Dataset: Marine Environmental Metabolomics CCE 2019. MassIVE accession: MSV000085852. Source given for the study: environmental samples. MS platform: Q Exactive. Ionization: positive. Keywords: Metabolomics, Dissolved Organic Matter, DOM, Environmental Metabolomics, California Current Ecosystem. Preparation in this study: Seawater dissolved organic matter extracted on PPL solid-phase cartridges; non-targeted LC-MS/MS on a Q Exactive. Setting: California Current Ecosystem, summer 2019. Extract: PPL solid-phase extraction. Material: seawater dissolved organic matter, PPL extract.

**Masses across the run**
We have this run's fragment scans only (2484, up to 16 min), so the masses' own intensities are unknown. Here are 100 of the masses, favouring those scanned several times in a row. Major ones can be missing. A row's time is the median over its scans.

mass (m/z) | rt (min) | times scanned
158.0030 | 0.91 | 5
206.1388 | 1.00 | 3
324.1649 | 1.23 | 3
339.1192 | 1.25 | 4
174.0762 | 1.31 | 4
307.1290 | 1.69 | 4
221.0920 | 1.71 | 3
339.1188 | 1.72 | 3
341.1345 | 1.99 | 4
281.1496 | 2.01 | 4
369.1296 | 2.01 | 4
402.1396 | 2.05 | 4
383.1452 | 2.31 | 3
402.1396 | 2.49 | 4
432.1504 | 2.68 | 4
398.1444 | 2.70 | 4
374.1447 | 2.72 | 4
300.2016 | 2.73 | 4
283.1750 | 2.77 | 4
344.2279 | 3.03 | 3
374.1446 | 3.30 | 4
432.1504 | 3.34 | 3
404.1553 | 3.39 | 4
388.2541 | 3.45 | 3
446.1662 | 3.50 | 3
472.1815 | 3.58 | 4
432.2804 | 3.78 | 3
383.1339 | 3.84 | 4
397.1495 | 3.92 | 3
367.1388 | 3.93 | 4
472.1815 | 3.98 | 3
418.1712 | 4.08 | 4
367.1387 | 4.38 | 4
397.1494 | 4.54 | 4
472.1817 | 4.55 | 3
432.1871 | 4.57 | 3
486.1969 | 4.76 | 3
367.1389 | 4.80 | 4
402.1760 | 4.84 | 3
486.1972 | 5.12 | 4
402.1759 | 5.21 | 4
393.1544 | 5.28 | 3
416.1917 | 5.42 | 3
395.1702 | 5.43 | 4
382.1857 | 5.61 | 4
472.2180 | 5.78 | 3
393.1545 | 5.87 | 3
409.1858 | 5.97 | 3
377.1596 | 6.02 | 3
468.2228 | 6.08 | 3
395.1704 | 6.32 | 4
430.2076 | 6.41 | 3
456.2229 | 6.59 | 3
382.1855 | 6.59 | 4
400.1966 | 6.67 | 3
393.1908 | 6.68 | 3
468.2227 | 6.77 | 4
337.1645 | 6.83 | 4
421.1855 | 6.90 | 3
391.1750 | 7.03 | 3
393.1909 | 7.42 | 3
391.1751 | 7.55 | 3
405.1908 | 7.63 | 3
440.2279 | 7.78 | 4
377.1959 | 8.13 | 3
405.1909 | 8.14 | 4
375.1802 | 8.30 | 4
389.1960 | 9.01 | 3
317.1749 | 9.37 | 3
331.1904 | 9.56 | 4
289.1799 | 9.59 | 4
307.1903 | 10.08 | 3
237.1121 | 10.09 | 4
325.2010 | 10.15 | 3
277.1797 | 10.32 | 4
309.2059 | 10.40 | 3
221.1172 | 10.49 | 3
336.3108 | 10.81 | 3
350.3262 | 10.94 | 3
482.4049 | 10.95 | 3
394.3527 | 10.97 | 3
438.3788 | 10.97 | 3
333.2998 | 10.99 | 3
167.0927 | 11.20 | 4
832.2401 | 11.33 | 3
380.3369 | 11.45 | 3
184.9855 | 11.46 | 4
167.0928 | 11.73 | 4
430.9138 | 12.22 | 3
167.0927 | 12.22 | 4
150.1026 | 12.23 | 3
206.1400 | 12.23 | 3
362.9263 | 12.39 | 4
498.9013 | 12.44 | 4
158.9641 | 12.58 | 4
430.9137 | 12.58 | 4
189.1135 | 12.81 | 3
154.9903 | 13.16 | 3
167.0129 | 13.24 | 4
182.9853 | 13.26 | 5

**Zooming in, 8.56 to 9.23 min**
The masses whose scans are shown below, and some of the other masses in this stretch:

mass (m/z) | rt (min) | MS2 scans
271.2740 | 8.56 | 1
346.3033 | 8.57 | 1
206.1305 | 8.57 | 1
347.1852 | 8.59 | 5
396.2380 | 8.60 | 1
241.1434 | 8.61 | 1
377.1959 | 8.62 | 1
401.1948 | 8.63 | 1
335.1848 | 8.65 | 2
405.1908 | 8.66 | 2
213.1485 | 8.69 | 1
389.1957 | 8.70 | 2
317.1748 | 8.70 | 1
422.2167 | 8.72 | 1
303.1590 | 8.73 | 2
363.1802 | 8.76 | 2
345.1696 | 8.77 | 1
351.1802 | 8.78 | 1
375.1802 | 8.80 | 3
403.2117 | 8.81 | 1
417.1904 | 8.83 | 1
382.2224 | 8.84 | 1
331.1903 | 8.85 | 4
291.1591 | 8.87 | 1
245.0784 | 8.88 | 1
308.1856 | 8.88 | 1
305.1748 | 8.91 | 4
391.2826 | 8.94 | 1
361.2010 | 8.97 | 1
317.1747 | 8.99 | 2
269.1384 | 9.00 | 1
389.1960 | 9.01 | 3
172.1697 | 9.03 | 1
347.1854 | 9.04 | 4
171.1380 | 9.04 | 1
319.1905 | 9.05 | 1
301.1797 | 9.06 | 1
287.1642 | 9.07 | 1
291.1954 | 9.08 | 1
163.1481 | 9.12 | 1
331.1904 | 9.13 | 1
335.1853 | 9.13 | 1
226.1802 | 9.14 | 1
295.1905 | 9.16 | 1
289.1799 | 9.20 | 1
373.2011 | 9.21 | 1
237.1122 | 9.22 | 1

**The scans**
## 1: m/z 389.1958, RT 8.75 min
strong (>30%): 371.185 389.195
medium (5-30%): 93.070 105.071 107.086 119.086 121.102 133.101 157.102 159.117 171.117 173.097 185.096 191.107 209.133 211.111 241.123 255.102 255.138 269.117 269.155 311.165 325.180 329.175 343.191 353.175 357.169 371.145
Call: The ion is C22H29O6+.
Fragment ions:
  93.070 = C7H9+
  105.071 = C8H9+
  107.086 = C8H11+
  119.086 = C9H11+
  121.102 = C9H13+
  133.101 = C10H13+
  157.102 = C12H13+
  159.117 = C12H15+
  171.117 = C13H15+
  185.096 = C13H13O+
  191.107 = C12H15O2+
  209.133 = C16H17+
  211.111 = C15H15O+
  241.123 = C16H17O2+
  255.102 = C16H15O3+
  255.138 = C17H19O2+
  269.117 = C17H17O3+
  269.155 = C18H21O2+
  311.165 = C20H23O3+
  325.180 = C21H25O3+
  329.175 = C20H25O4+
  343.191 = C21H27O4+
  353.175 = C22H25O4+
  371.185 = C22H27O5+
  389.195 = precursor

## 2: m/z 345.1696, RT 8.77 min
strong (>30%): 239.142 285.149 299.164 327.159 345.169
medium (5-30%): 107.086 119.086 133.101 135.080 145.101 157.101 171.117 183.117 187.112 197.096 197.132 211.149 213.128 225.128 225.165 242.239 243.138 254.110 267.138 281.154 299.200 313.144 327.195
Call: The ion is C20H25O5+.
Fragment ions:
  107.086 = C8H11+
  119.086 = C9H11+
  133.101 = C10H13+
  135.080 = C9H11O+
  145.101 = C11H13+
  157.101 = C12H13+
  171.117 = C13H15+
  183.117 = C14H15+
  187.112 = C13H15O+
  197.096 = C14H13O+
  197.132 = C15H17+
  211.149 = C16H19+
  213.128 = C15H17O+
  225.128 = C16H17O+
  225.165 = C17H21+
  243.138 = C16H19O2+
  254.110 = C20H14+•
  267.138 = C18H19O2+
  281.154 = C19H21O2+
  285.149 = C18H21O3+
  299.164 = C19H23O3+
  313.144 = C19H21O4+
  327.159 = C20H23O4+
  345.169 = precursor

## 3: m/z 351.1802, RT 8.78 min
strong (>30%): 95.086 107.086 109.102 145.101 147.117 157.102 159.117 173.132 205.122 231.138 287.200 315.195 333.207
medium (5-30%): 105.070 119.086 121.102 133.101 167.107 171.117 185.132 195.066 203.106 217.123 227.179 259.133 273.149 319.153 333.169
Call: The ion is C19H27O6+.
Fragment ions:
  95.086 = C7H11+
  105.070 = C8H9+
  107.086 = C8H11+
  109.102 = C8H13+
  119.086 = C9H11+
  121.102 = C9H13+
  133.101 = C10H13+
  145.101 = C11H13+
  147.117 = C11H15+
  157.102 = C12H13+
  159.117 = C12H15+
  167.107 = C10H15O2+
  171.117 = C13H15+
  173.132 = C13H17+
  185.132 = C14H17+
  195.066 = C10H11O4+
  203.106 = C13H15O2+
  205.122 = C13H17O2+
  217.123 = C14H17O2+
  231.138 = C15H19O2+
  259.133 = C16H19O3+
  273.149 = C17H21O3+
  333.169 = C19H25O5+

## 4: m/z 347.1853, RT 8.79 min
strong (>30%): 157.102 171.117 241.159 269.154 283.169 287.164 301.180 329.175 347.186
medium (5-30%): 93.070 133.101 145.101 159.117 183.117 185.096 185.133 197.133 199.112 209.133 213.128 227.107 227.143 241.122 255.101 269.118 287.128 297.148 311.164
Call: The ion is C20H27O5+.
Fragment ions:
  93.070 = C7H9+
  133.101 = C10H13+
  145.101 = C11H13+
  157.102 = C12H13+
  159.117 = C12H15+
  171.117 = C13H15+
  183.117 = C14H15+
  185.096 = C13H13O+
  185.133 = C14H17+
  197.133 = C15H17+
  199.112 = C14H15O+
  209.133 = C16H17+
  213.128 = C15H17O+
  227.107 = C15H15O2+
  241.122 = C16H17O2+
  241.159 = C17H21O+
  269.118 = C17H17O3+
  269.154 = C18H21O2+
  283.169 = C19H23O2+
  287.128 = C17H19O4+
  287.164 = C18H23O3+
  297.148 = C19H21O3+
  301.180 = C19H25O3+
  311.164 = C20H23O3+
  329.175 = C20H25O4+
  347.186 = precursor

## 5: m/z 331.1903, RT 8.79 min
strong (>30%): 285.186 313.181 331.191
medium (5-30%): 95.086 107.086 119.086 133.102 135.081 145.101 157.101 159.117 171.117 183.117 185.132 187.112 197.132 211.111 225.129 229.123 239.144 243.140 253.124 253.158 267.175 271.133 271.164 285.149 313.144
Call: The ion is C20H27O4+.
Fragment ions:
  95.086 = C7H11+
  107.086 = C8H11+
  119.086 = C9H11+
  133.102 = C10H13+
  135.081 = C9H11O+
  145.101 = C11H13+
  157.101 = C12H13+
  159.117 = C12H15+
  171.117 = C13H15+
  183.117 = C14H15+
  185.132 = C14H17+
  187.112 = C13H15O+
  197.132 = C15H17+
  211.111 = C15H15O+
  225.129 = C16H17O+
  229.123 = C15H17O2+
  239.144 = C17H19O+
  243.140 = C16H19O2+
  253.124 = C17H17O2+
  253.158 = C18H21O+
  267.175 = C19H23O+
  271.133 = C17H19O3+
  285.149 = C18H21O3+
  285.186 = C19H25O2+
  313.181 = C20H25O3+
  331.191 = precursor

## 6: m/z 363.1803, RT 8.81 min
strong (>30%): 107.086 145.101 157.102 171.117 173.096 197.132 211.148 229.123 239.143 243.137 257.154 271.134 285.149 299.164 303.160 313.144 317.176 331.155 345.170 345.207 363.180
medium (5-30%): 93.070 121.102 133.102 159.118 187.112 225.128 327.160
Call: C20H27O6+; most likely C20H26O6 as [M+H]+. No structure assigned.
Fragment ions:
  93.070 = C7H9+
  107.086 = C8H11+
  121.102 = C9H13+
  133.102 = C10H13+
  145.101 = C11H13+
  157.102 = C12H13+
  159.118 = C12H15+
  171.117 = C13H15+
  187.112 = C13H15O+
  197.132 = C15H17+
  211.148 = C16H19+
  225.128 = C16H17O+
  229.123 = C15H17O2+
  239.143 = C17H19O+
  257.154 = C17H21O2+
  271.134 = C17H19O3+
  285.149 = C18H21O3+
  299.164 = C19H23O3+
  303.160 = C18H23O4+
  313.144 = C19H21O4+
  317.176 = C19H25O4+
  327.160 = C20H23O4+
  331.155 = C19H23O5+
  345.170 = C20H25O5+
  363.180 = precursor

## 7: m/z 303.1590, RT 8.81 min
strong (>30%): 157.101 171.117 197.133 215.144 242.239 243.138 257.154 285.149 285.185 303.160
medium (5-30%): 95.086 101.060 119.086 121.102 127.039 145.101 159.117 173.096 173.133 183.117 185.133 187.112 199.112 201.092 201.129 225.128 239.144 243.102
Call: The ion is C18H23O4+.
Fragment ions:
  95.086 = C7H11+
  101.060 = C5H9O2+
  119.086 = C9H11+
  121.102 = C9H13+
  127.039 = C6H7O3+
  145.101 = C11H13+
  157.101 = C12H13+
  159.117 = C12H15+
  171.117 = C13H15+
  173.133 = C13H17+
  183.117 = C14H15+
  185.133 = C14H17+
  187.112 = C13H15O+
  197.133 = C15H17+
  199.112 = C14H15O+
  201.092 = C13H13O2+
  201.129 = C14H17O+
  215.144 = C15H19O+
  225.128 = C16H17O+
  239.144 = C17H19O+
  243.102 = C15H15O3+
  243.138 = C16H19O2+
  257.154 = C17H21O2+
  285.149 = C18H21O3+
  303.160 = precursor

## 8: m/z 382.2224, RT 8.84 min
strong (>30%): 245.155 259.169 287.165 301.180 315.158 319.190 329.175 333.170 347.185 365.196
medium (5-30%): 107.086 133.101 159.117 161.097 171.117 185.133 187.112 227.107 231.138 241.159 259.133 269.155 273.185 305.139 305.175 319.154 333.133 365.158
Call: C20H32NO6+; most likely C20H28O6 as [M+NH4]+. No structure assigned.
Fragment ions:
  107.086 = C8H11+
  133.101 = C10H13+
  159.117 = C12H15+
  161.097 = C11H13O+
  171.117 = C13H15+
  185.133 = C14H17+
  187.112 = C13H15O+
  231.138 = C15H19O2+
  241.159 = C17H21O+
  245.155 = C16H21O2+
  259.169 = C17H23O2+
  269.155 = C18H21O2+
  273.185 = C18H25O2+
  287.165 = C18H23O3+
  301.180 = C19H25O3+
  305.139 = C17H21O5+
  305.175 = C18H25O4+
  319.154 = C18H23O5+
  319.190 = C19H27O4+
  329.175 = C20H25O4+
  333.170 = C19H25O5+
  347.185 = C20H27O5+
  365.196 = C20H29O6+

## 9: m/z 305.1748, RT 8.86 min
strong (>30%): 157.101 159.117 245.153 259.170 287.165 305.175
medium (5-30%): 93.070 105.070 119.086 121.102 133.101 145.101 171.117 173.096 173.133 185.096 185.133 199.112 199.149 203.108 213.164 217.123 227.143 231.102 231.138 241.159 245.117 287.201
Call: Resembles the [M+H]+ spectrum of parthenolide (C=C1C(=O)OC2C1CCC(C)=CCCC1(C)OC21, m/z 249.1485); the precursor differs by +C3H4O. So [M+H]+ of C18H24O4. The formula is firmer than the structure.
Fragment ions:
  93.070 = C7H9+
  105.070 = C8H9+
  119.086 = C9H11+
  121.102 = C9H13+
  133.101 = C10H13+
  145.101 = C11H13+
  157.101 = C12H13+
  159.117 = C12H15+
  171.117 = C13H15+
  185.096 = C13H13O+
  185.133 = C14H17+
  199.112 = C14H15O+
  203.108 = C13H15O2+
  217.123 = C14H17O2+
  231.102 = C14H15O3+
  231.138 = C15H19O2+
  241.159 = C17H21O+
  245.117 = C15H17O3+
  245.153 = C16H21O2+
  259.170 = C17H23O2+
  287.165 = C18H23O3+
  305.175 = precursor

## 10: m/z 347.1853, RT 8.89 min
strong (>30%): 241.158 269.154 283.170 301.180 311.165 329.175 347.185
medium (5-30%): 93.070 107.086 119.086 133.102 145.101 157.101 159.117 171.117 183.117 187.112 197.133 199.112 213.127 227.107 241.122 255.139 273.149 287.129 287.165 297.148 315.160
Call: The ion is C20H27O5+.
Fragment ions:
  93.070 = C7H9+
  107.086 = C8H11+
  119.086 = C9H11+
  133.102 = C10H13+
  145.101 = C11H13+
  157.101 = C12H13+
  159.117 = C12H15+
  171.117 = C13H15+
  183.117 = C14H15+
  187.112 = C13H15O+
  197.133 = C15H17+
  199.112 = C14H15O+
  213.127 = C15H17O+
  227.107 = C15H15O2+
  255.139 = C17H19O2+
  269.154 = C18H21O2+
  273.149 = C17H21O3+
  283.170 = C19H23O2+
  287.129 = C17H19O4+
  287.165 = C18H23O3+
  297.148 = C19H21O3+
  301.180 = C19H25O3+
  311.165 = C20H23O3+
  315.160 = C19H23O4+
  329.175 = C20H25O4+
  347.185 = precursor

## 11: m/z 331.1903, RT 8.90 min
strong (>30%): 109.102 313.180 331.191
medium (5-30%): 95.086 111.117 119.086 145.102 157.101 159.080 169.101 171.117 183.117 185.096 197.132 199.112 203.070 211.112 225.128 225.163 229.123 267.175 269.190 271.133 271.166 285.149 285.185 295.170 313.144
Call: The ion is C20H27O4+.
Fragment ions:
  95.086 = C7H11+
  109.102 = C8H13+
  111.117 = C8H15+
  119.086 = C9H11+
  145.102 = C11H13+
  157.101 = C12H13+
  159.080 = C11H11O+
  169.101 = C13H13+
  171.117 = C13H15+
  183.117 = C14H15+
  185.096 = C13H13O+
  199.112 = C14H15O+
  203.070 = C12H11O3+
  211.112 = C15H15O+
  225.128 = C16H17O+
  229.123 = C15H17O2+
  267.175 = C19H23O+
  269.190 = C19H25O+
  271.133 = C17H19O3+
  285.149 = C18H21O3+
  285.185 = C19H25O2+
  295.170 = C20H23O2+
  313.180 = C20H25O3+
  331.191 = precursor

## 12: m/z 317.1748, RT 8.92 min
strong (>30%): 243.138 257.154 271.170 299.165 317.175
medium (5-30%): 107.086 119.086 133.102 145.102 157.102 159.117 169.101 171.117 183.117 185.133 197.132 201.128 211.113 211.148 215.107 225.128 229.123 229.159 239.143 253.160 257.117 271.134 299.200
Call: C19H25O4+; most likely C19H24O4 as [M+H]+. No structure assigned.
Fragment ions:
  107.086 = C8H11+
  119.086 = C9H11+
  133.102 = C10H13+
  145.102 = C11H13+
  157.102 = C12H13+
  159.117 = C12H15+
  169.101 = C13H13+
  171.117 = C13H15+
  183.117 = C14H15+
  185.133 = C14H17+
  197.132 = C15H17+
  201.128 = C14H17O+
  211.113 = C15H15O+
  211.148 = C16H19+
  215.107 = C14H15O2+
  225.128 = C16H17O+
  229.123 = C15H17O2+
  229.159 = C16H21O+
  239.143 = C17H19O+
  243.138 = C16H19O2+
  253.160 = C18H21O+
  257.117 = C16H17O3+
  257.154 = C17H21O2+
  271.134 = C17H19O3+
  271.170 = C18H23O2+
  299.165 = C19H23O3+
  317.175 = precursor

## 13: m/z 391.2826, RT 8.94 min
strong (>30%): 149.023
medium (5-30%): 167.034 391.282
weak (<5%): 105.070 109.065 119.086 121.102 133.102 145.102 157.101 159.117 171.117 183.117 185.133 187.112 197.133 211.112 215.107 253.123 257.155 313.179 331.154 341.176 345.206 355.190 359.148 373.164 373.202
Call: Candidate ion formulas, none certain: C24H39O4+ 0.16. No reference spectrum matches.

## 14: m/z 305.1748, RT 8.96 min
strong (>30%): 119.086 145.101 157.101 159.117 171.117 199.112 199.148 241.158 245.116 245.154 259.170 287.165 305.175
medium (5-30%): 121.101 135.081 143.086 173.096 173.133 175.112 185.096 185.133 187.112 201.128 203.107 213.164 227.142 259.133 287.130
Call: The ion is C18H25O4+.
Fragment ions:
  119.086 = C9H11+
  121.101 = C9H13+
  135.081 = C9H11O+
  143.086 = C11H11+
  145.101 = C11H13+
  157.101 = C12H13+
  159.117 = C12H15+
  171.117 = C13H15+
  173.133 = C13H17+
  175.112 = C12H15O+
  185.096 = C13H13O+
  185.133 = C14H17+
  187.112 = C13H15O+
  199.112 = C14H15O+
  199.148 = C15H19+
  201.128 = C14H17O+
  203.107 = C13H15O2+
  213.164 = C16H21+
  241.158 = C17H21O+
  245.154 = C16H21O2+
  259.133 = C16H19O3+
  259.170 = C17H23O2+
  287.165 = C18H23O3+
  305.175 = precursor

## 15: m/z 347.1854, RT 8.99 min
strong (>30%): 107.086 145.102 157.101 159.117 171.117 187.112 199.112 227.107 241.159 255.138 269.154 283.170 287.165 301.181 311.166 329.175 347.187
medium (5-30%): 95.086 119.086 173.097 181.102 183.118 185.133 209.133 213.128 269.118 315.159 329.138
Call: The ion is C20H27O5+.
Fragment ions:
  95.086 = C7H11+
  107.086 = C8H11+
  119.086 = C9H11+
  145.102 = C11H13+
  157.101 = C12H13+
  159.117 = C12H15+
  171.117 = C13H15+
  181.102 = C14H13+
  183.118 = C14H15+
  185.133 = C14H17+
  187.112 = C13H15O+
  199.112 = C14H15O+
  209.133 = C16H17+
  213.128 = C15H17O+
  227.107 = C15H15O2+
  241.159 = C17H21O+
  255.138 = C17H19O2+
  269.118 = C17H17O3+
  269.154 = C18H21O2+
  283.170 = C19H23O2+
  287.165 = C18H23O3+
  301.181 = C19H25O3+
  311.166 = C20H23O3+
  315.159 = C19H23O4+
  329.175 = C20H25O4+
  347.187 = precursor

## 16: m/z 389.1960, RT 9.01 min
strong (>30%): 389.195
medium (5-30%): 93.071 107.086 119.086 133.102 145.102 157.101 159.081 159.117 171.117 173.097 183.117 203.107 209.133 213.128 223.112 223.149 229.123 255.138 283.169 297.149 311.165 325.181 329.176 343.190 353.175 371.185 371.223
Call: The ion is C22H29O6+.
Fragment ions:
  93.071 = C7H9+
  107.086 = C8H11+
  119.086 = C9H11+
  133.102 = C10H13+
  145.102 = C11H13+
  157.101 = C12H13+
  159.081 = C11H11O+
  159.117 = C12H15+
  171.117 = C13H15+
  183.117 = C14H15+
  203.107 = C13H15O2+
  209.133 = C16H17+
  213.128 = C15H17O+
  223.112 = C16H15O+
  223.149 = C17H19+
  229.123 = C15H17O2+
  255.138 = C17H19O2+
  283.169 = C19H23O2+
  297.149 = C19H21O3+
  311.165 = C20H23O3+
  325.181 = C21H25O3+
  329.176 = C20H25O4+
  343.190 = C21H27O4+
  353.175 = C22H25O4+
  371.185 = C22H27O5+
  389.195 = precursor

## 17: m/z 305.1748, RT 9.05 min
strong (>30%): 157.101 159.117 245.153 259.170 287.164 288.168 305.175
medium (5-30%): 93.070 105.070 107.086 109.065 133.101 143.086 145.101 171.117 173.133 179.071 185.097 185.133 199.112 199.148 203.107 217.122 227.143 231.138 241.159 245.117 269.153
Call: The ion is C18H25O4+.
Fragment ions:
  93.070 = C7H9+
  105.070 = C8H9+
  107.086 = C8H11+
  109.065 = C7H9O+
  133.101 = C10H13+
  143.086 = C11H11+
  145.101 = C11H13+
  157.101 = C12H13+
  159.117 = C12H15+
  171.117 = C13H15+
  173.133 = C13H17+
  179.071 = C10H11O3+
  185.097 = C13H13O+
  185.133 = C14H17+
  199.112 = C14H15O+
  203.107 = C13H15O2+
  217.122 = C14H17O2+
  227.143 = C16H19O+
  231.138 = C15H19O2+
  241.159 = C17H21O+
  245.153 = C16H21O2+
  259.170 = C17H23O2+
  269.153 = C18H21O2+
  287.164 = C18H23O3+
  305.175 = precursor

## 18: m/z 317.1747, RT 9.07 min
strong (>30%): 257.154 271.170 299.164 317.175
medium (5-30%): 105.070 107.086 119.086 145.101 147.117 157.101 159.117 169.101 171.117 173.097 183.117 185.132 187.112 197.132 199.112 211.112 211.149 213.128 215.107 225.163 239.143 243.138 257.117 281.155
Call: The ion is C19H25O4+.
Fragment ions:
  105.070 = C8H9+
  107.086 = C8H11+
  119.086 = C9H11+
  145.101 = C11H13+
  147.117 = C11H15+
  157.101 = C12H13+
  159.117 = C12H15+
  169.101 = C13H13+
  171.117 = C13H15+
  183.117 = C14H15+
  185.132 = C14H17+
  187.112 = C13H15O+
  197.132 = C15H17+
  199.112 = C14H15O+
  211.112 = C15H15O+
  211.149 = C16H19+
  213.128 = C15H17O+
  215.107 = C14H15O2+
  239.143 = C17H19O+
  257.154 = C17H21O2+
  271.170 = C18H23O2+
  281.155 = C19H21O2+
  299.164 = C19H23O3+
  317.175 = precursor

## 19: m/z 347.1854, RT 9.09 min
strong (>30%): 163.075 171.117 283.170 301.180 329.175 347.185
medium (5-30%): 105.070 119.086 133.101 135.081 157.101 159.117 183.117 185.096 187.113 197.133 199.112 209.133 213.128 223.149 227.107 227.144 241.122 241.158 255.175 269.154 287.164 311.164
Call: The ion is C20H27O5+.
Fragment ions:
  105.070 = C8H9+
  119.086 = C9H11+
  133.101 = C10H13+
  135.081 = C9H11O+
  157.101 = C12H13+
  159.117 = C12H15+
  163.075 = C10H11O2+
  171.117 = C13H15+
  183.117 = C14H15+
  185.096 = C13H13O+
  187.113 = C13H15O+
  197.133 = C15H17+
  199.112 = C14H15O+
  209.133 = C16H17+
  213.128 = C15H17O+
  223.149 = C17H19+
  227.107 = C15H15O2+
  227.144 = C16H19O+
  241.122 = C16H17O2+
  255.175 = C18H23O+
  269.154 = C18H21O2+
  283.170 = C19H23O2+
  287.164 = C18H23O3+
  301.180 = C19H25O3+
  311.164 = C20H23O3+
  329.175 = C20H25O4+
  347.185 = precursor

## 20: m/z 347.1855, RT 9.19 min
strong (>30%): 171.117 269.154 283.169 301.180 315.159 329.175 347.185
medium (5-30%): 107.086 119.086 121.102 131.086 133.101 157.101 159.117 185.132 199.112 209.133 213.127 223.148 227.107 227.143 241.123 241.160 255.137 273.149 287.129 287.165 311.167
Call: The ion is C20H27O5+.
Fragment ions:
  107.086 = C8H11+
  119.086 = C9H11+
  121.102 = C9H13+
  131.086 = C10H11+
  133.101 = C10H13+
  157.101 = C12H13+
  159.117 = C12H15+
  171.117 = C13H15+
  185.132 = C14H17+
  199.112 = C14H15O+
  209.133 = C16H17+
  223.148 = C17H19+
  227.107 = C15H15O2+
  241.123 = C16H17O2+
  241.160 = C17H21O+
  269.154 = C18H21O2+
  273.149 = C17H21O3+
  283.169 = C19H23O2+
  287.129 = C17H19O4+
  287.165 = C18H23O3+
  301.180 = C19H25O3+
  315.159 = C19H23O4+
  329.175 = C20H25O4+
  347.185 = precursor

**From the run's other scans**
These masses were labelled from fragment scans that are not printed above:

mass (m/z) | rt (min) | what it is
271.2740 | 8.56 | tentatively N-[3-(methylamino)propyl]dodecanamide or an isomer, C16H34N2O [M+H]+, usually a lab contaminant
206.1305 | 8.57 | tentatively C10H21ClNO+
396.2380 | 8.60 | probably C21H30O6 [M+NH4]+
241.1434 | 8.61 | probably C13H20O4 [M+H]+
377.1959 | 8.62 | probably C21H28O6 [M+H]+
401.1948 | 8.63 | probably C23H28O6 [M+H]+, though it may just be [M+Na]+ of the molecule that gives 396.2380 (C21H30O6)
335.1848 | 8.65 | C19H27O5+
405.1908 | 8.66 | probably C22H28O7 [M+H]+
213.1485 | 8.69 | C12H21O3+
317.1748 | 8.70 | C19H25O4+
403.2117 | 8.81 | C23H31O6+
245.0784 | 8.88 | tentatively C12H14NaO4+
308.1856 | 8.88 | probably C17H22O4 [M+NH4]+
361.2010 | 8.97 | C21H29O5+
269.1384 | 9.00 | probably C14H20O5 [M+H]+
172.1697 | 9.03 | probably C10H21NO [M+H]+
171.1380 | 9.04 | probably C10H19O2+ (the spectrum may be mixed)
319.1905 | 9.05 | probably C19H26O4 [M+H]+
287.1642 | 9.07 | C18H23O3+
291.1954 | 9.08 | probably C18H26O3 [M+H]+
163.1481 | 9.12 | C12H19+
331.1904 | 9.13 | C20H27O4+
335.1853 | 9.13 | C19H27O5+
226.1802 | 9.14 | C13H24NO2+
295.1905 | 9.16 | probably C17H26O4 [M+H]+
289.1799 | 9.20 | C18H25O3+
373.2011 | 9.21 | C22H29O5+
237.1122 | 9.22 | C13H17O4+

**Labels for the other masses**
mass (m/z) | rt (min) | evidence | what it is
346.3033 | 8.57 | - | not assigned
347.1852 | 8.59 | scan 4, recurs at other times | C20H27O5+ (perhaps background, or a peak's tail)
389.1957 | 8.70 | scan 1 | C22H29O6+
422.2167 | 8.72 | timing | probably [M+NH4]+ of the molecule that gives 405.1908 (C22H28O7)
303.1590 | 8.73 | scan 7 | C18H23O4+
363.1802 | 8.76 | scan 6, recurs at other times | probably C20H26O6 [M+H]+ (perhaps background, or a peak's tail)
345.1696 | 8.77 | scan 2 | C20H25O5+
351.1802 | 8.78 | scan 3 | C19H27O6+
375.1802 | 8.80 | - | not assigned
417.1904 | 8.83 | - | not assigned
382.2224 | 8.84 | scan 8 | probably C20H28O6 [M+NH4]+
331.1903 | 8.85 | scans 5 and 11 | C20H27O4+
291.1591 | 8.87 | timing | probably [M+H]+ of the molecule that gives 308.1856 (C17H22O4)
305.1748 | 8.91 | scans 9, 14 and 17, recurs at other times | probably C18H24O4 [M+H]+ (perhaps background, or a peak's tail)
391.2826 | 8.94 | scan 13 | not assigned
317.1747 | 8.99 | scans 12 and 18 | probably C19H24O4 [M+H]+
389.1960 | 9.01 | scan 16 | C22H29O6+
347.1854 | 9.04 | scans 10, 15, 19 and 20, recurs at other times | C20H27O5+ (perhaps background, or a peak's tail)
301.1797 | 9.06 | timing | probably [M+H-H2O]+ of the molecule that gives 319.1905 (C19H26O4)

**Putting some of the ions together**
- At 8.66 min, 2 masses probably come from one molecule, C22H28O7: 405.1908 [M+H]+ and 422.2167 [M+NH4]+.
- At 8.88 min, 2 masses probably come from one molecule, C17H22O4: 308.1856 [M+NH4]+ and 291.1591 [M+H]+.
- At 9.05 min, 2 masses probably come from one molecule, C19H26O4: 319.1905 [M+H]+ and 301.1797 [M+H-H2O]+.